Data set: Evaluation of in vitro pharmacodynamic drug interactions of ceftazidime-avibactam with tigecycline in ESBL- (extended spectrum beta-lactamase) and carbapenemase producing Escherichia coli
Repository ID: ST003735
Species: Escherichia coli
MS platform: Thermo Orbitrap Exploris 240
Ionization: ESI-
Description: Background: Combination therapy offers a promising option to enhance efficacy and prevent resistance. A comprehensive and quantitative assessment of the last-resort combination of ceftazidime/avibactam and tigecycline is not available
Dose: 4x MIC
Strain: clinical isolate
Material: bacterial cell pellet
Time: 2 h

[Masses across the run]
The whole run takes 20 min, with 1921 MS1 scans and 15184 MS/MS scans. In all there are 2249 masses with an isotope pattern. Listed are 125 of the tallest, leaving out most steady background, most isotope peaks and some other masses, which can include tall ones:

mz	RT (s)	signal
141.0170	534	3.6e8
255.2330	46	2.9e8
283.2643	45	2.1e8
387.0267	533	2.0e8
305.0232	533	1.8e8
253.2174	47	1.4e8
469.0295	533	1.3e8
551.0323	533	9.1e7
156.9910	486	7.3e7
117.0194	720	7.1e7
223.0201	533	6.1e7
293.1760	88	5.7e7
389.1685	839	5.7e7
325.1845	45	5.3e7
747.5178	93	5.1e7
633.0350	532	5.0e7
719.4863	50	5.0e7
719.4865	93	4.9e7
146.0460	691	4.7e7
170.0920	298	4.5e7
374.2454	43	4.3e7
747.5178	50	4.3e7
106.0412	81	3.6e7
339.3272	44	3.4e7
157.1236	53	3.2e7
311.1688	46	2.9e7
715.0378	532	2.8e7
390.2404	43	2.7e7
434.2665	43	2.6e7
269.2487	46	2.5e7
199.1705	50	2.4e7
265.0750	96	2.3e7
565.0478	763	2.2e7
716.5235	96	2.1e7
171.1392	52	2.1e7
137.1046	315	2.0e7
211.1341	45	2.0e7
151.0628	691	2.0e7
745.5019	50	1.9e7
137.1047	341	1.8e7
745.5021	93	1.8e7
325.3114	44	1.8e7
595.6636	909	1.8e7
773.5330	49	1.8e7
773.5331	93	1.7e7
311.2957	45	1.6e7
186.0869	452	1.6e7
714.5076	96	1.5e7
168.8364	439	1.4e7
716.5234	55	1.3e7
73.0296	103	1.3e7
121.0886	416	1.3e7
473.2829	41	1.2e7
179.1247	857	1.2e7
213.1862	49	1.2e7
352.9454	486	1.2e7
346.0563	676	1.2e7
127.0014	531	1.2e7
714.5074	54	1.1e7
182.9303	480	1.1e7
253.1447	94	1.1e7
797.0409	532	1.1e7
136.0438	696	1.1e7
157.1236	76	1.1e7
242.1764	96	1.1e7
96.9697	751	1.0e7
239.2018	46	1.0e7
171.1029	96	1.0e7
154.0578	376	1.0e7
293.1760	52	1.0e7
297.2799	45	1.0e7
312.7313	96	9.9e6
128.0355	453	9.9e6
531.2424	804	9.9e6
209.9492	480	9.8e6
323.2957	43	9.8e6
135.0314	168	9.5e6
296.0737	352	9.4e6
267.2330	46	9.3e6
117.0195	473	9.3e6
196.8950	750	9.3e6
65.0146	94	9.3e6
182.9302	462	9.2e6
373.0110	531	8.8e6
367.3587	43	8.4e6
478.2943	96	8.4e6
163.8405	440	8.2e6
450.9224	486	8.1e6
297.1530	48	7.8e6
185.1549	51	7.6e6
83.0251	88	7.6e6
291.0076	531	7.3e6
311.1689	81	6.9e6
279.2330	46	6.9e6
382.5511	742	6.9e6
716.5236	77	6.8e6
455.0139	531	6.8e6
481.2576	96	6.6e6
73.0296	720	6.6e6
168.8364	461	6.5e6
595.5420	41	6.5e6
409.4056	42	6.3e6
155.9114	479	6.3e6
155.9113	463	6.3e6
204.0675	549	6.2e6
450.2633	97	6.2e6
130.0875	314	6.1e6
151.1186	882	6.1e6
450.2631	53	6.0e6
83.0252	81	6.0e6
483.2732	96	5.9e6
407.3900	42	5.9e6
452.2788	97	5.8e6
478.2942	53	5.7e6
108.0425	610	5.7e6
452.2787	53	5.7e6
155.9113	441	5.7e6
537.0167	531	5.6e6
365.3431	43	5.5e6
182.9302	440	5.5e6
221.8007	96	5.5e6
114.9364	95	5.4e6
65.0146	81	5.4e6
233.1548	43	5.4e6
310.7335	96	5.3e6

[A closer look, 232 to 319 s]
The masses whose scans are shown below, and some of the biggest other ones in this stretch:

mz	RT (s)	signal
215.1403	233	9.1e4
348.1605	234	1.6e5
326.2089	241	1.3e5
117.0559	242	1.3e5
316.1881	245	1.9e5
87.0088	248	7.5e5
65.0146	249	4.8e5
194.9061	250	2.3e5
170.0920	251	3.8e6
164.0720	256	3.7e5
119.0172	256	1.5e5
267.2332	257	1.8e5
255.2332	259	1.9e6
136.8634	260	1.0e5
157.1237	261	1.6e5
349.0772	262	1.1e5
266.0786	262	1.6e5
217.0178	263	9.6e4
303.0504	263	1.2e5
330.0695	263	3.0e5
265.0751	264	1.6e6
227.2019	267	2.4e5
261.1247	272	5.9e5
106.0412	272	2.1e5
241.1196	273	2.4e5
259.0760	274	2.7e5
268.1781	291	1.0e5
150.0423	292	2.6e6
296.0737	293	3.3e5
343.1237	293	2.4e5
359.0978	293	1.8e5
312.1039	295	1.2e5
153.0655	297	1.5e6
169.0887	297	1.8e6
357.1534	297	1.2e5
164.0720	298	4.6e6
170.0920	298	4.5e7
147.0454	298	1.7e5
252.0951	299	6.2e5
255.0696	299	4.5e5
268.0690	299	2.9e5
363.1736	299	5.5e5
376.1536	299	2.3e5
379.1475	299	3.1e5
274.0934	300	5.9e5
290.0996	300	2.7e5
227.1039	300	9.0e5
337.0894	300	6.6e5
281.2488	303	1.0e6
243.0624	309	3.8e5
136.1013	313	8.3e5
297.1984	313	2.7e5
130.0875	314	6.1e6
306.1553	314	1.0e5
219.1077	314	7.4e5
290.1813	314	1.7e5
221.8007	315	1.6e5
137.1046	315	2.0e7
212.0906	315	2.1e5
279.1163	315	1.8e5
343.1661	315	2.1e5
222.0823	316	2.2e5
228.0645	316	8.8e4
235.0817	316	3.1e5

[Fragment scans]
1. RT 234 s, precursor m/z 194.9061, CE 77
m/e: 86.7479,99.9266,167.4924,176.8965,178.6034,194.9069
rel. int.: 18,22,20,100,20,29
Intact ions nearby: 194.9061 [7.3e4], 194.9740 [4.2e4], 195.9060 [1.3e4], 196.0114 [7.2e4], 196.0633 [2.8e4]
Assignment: Likely inorganic or metal-containing ion.

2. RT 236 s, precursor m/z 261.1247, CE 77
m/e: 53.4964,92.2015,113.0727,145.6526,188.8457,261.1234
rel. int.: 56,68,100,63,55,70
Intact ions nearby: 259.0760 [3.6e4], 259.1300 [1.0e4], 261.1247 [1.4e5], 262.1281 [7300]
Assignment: The ion is C14H17N2O3-. A better scan would help confirm this. Much of the strong signal is not assigned to this ion.

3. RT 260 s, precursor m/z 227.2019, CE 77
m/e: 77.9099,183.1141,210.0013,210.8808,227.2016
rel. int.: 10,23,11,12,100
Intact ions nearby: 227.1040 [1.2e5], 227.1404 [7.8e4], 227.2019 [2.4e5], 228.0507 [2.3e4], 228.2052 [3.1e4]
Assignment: The ion is C14H27O2-.

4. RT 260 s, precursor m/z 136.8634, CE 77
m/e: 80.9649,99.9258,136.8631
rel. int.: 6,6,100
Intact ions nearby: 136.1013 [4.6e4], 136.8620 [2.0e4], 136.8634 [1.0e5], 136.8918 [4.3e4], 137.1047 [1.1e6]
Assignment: Likely inorganic or metal-containing ion. A better scan would help confirm this. The spectrum may be mixed.

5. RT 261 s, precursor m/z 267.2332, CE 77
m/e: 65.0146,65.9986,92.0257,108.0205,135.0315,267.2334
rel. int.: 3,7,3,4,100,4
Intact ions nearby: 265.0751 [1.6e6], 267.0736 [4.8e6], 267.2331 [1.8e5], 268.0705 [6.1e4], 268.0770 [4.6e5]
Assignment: Best ion formula, uncertain: C17H31O2-. Much of the strong signal is not assigned to this ion. The spectrum may be mixed.

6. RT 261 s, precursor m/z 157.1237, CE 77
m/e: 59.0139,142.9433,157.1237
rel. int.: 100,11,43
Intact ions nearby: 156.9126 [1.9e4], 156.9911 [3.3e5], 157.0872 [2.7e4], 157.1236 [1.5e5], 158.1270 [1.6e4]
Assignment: C9H17O2-; most likely C9H18O2 as [M-H]-. No structure assigned. A better scan would help confirm this. The spectrum may be mixed.
Ranked candidates for C9H18O2 [M-H]-:
- 3,5,5-trimethyl-hexanoic acid, CC(CC(=O)O)CC(C)(C)C, p=16%
- something else, p=84%
Fragment ions:
- 59.0139 C2H3O2-
- 157.1237 C9H17O2- precursor

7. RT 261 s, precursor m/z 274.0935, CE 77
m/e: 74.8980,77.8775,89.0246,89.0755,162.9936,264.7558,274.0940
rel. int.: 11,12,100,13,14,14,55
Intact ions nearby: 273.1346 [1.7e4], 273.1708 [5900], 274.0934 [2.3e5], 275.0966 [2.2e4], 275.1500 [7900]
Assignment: Best ion formula, uncertain: C11H16NO7-.
Ranked candidates for C11H17NO7 [M-H]-:
- CC(O)=NC1C2OCC(O2)C(O)C1OC(C)C(=O)O, p=46%
- CC(=O)NC1C2COC(O2)C(O)C1OC(C)C(=O)O, p=5%
- something else, p=49%
Fragment ions:
- 89.0246 C3H5O3-
- 274.0940 C11H16NO7- precursor

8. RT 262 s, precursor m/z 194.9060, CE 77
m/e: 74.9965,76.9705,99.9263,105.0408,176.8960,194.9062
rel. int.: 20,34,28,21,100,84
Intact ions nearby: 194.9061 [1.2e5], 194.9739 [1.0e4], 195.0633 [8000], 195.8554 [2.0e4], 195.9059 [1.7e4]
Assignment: Likely inorganic or metal-containing ion.

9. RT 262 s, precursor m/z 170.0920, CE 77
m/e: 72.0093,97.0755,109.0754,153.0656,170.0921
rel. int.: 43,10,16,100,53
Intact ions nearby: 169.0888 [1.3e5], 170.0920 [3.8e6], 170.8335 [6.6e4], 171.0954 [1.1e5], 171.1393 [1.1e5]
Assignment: Precursor loses NH3 to 153.0656.

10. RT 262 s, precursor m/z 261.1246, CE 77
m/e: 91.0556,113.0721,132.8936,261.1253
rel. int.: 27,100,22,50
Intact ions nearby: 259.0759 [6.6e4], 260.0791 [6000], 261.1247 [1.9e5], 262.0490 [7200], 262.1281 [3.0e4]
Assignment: Best ion formula, uncertain: C14H17N2O3-.
Ranked candidates for C14H18N2O3 [M-H]-:
- Prolylyphenylalanine, O=C(O)C(Cc1ccccc1)NC(=O)C1CCCN1, p=14%
- something else, p=86%
Fragment ions:
- 91.0556 C7H7-
- 113.0721 C5H9N2O-
- 261.1253 C14H17N2O3- precursor

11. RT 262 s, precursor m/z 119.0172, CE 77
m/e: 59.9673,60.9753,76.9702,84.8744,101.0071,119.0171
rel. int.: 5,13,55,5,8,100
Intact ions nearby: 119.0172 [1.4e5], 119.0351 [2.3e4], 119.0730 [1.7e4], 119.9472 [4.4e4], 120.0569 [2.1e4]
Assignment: Best ion formula, uncertain: C4H7O2S-. Class: Sulfonyls.
Fragment ions:
- 60.9753 CHOS-
- 76.9702 CHO2S-
- 101.0071 C4H5OS-
- 119.0171 C4H7O2S- precursor

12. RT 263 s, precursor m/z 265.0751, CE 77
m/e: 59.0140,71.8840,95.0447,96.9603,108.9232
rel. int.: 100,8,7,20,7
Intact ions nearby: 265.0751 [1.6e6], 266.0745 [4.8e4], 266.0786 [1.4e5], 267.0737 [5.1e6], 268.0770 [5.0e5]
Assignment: Best ion formula, uncertain: C10H17O6S-.
Fragment ions:
- 59.0140 C2H3O2-
- 96.9603 HO4S-

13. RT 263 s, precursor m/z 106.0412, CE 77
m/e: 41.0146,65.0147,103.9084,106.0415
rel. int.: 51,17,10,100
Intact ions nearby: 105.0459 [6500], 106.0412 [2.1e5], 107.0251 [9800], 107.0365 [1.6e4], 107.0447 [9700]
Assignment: C5H4N3-; most likely C5H5N3 as [M-H]-. No structure assigned.
Fragment ions:
- 65.0147 C3HN2-
- 106.0415 C5H4N3- precursor

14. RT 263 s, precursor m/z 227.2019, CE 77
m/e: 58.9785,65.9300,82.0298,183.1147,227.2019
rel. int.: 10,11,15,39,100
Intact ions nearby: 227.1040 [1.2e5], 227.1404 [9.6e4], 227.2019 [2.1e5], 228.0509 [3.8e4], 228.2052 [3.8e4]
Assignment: The ion is C14H27O2-. The spectrum may be mixed.

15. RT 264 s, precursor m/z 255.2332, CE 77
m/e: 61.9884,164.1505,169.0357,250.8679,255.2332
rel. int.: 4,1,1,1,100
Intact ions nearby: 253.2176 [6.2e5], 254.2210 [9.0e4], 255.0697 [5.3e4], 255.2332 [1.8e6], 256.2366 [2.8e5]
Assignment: The ion is C16H31O2-.

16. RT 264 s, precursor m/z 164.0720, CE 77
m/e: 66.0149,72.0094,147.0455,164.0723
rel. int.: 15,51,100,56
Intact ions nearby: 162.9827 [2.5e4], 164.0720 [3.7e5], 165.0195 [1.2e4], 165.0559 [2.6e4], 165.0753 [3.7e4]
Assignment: C9H10NO2-; most likely C9H11NO2 as [M-H]-. No structure assigned.
Ranked candidates for C9H11NO2 [M-H]-:
- Phenylalanine, NC(Cc1ccccc1)C(=O)O, p=36%
- something else, p=64%
Fragment ions:
- 72.0094 C2H2NO2-
- 147.0455 C9H7O2-
- 164.0723 C9H10NO2- precursor

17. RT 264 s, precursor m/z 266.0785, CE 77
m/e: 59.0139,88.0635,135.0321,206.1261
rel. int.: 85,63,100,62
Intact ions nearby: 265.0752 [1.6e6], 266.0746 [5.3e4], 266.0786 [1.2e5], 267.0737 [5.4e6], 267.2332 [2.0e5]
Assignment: Best ion formula, uncertain: C10H17O6S-. The selected precursor is its M+1 isotope peak.

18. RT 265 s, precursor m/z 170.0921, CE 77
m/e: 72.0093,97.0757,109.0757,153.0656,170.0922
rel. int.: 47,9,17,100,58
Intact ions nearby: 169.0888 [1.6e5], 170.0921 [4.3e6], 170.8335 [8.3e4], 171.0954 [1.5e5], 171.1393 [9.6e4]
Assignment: Precursor loses NH3 to 153.0656.

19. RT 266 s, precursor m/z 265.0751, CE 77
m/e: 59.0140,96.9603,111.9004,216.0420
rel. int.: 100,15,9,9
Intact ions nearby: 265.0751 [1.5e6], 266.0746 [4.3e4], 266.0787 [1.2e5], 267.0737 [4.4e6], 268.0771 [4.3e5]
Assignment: Best ion formula, uncertain: C10H17O6S-.
Fragment ions:
- 59.0140 C2H3O2-
- 96.9603 HO4S-

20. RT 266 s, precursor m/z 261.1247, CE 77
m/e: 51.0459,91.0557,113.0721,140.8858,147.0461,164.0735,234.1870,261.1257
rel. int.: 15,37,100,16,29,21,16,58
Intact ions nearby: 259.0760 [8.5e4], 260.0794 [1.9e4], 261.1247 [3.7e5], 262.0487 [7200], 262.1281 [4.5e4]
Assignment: The ion is C14H17N2O3-. A better scan would help confirm this.
Fragment ions:
- 91.0557 C7H7-
- 113.0721 C5H9N2O-
- 147.0461 C9H7O2-
- 261.1257 C14H17N2O3- precursor

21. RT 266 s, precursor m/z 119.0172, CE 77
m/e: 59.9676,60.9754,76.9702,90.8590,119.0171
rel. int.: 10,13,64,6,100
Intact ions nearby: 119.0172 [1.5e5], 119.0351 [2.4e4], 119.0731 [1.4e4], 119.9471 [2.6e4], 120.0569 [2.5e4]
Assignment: Best ion formula, uncertain: C4H7O2S-.
Fragment ions:
- 60.9754 CHOS-
- 76.9702 CHO2S-
- 119.0171 C4H7O2S- precursor

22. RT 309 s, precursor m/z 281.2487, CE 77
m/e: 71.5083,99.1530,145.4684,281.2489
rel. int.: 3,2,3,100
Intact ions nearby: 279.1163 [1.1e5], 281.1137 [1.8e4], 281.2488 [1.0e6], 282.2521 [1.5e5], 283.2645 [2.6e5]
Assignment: The ion is C18H33O2-. A better scan would help confirm this.

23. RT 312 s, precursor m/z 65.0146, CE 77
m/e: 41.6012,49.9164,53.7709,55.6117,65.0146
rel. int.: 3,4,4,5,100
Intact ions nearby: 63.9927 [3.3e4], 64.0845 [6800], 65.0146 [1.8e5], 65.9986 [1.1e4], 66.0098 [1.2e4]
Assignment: The ion is C3HN2-. A better scan would help confirm this.

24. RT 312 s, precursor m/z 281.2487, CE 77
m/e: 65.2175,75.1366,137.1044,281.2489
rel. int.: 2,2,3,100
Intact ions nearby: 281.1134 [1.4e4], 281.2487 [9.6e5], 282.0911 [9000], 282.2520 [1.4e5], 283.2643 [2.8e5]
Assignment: The ion is C18H33O2-. A better scan would help confirm this.

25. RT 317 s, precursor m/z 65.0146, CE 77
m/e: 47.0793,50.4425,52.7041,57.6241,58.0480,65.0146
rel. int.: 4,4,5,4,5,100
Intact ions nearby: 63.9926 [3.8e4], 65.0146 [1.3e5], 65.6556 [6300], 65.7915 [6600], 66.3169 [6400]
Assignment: The ion is C3HN2-. Another ion of the same compound would help confirm this.

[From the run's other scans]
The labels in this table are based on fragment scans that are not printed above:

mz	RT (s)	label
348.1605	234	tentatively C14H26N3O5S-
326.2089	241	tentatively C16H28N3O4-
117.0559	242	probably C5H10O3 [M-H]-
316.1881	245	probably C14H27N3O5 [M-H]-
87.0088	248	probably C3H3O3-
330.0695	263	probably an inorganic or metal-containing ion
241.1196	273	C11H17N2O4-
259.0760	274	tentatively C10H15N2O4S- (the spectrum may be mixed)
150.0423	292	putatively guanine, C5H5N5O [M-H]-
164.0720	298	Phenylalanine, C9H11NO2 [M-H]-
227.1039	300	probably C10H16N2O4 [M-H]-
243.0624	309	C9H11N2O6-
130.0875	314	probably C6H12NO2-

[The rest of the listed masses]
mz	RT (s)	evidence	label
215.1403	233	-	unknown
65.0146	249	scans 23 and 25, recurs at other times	probably C3HN2- (perhaps background, or a peak's tail)
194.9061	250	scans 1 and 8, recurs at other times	probably an inorganic or metal-containing ion (perhaps background, or a peak's tail)
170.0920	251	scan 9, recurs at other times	unknown (perhaps background, or a peak's tail)
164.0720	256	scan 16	probably C9H11NO2 [M-H]-
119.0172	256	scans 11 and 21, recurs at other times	tentatively C4H7O2S- (perhaps background, or a peak's tail)
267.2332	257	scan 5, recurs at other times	tentatively C17H31O2- (the spectrum may be mixed) (perhaps background, or a peak's tail)
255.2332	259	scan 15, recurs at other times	probably C16H31O2- (perhaps background, or a peak's tail)
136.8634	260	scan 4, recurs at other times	probably an inorganic or metal-containing ion (perhaps background, or a peak's tail)
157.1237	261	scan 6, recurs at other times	probably C9H18O2 [M-H]- (the spectrum may be mixed) (perhaps background, or a peak's tail)
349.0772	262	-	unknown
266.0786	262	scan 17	perhaps an isotope peak of C10H17O6S-
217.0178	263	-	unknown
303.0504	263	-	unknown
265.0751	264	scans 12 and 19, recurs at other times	tentatively C10H17O6S- (perhaps background, or a peak's tail)
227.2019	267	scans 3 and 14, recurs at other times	probably C14H27O2- (perhaps background, or a peak's tail)
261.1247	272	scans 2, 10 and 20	probably C14H17N2O3- (the spectrum may be mixed)
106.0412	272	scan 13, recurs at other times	probably C5H5N3 [M-H]- (perhaps background, or a peak's tail)
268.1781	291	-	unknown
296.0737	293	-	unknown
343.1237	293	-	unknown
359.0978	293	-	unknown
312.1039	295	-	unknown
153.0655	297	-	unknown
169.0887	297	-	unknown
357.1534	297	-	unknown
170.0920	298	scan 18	unknown
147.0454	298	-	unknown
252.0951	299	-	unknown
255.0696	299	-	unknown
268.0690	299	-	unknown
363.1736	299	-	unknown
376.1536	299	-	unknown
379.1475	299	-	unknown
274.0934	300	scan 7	tentatively C11H16NO7-
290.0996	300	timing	probably [M+NO3]- of the molecule that gives 227.1039 (C10H16N2O4)
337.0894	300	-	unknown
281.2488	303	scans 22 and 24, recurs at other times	probably C18H33O2- (perhaps background, or a peak's tail)
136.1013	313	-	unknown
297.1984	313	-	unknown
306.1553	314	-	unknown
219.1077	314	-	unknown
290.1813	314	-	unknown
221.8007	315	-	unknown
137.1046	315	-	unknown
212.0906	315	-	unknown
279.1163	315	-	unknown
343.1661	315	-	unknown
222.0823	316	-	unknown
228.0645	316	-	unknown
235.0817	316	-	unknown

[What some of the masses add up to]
- At 300 s, 2 masses probably come from one molecule, C10H16N2O4: 227.1039 [M-H]- and 290.0996 [M+NO3]-.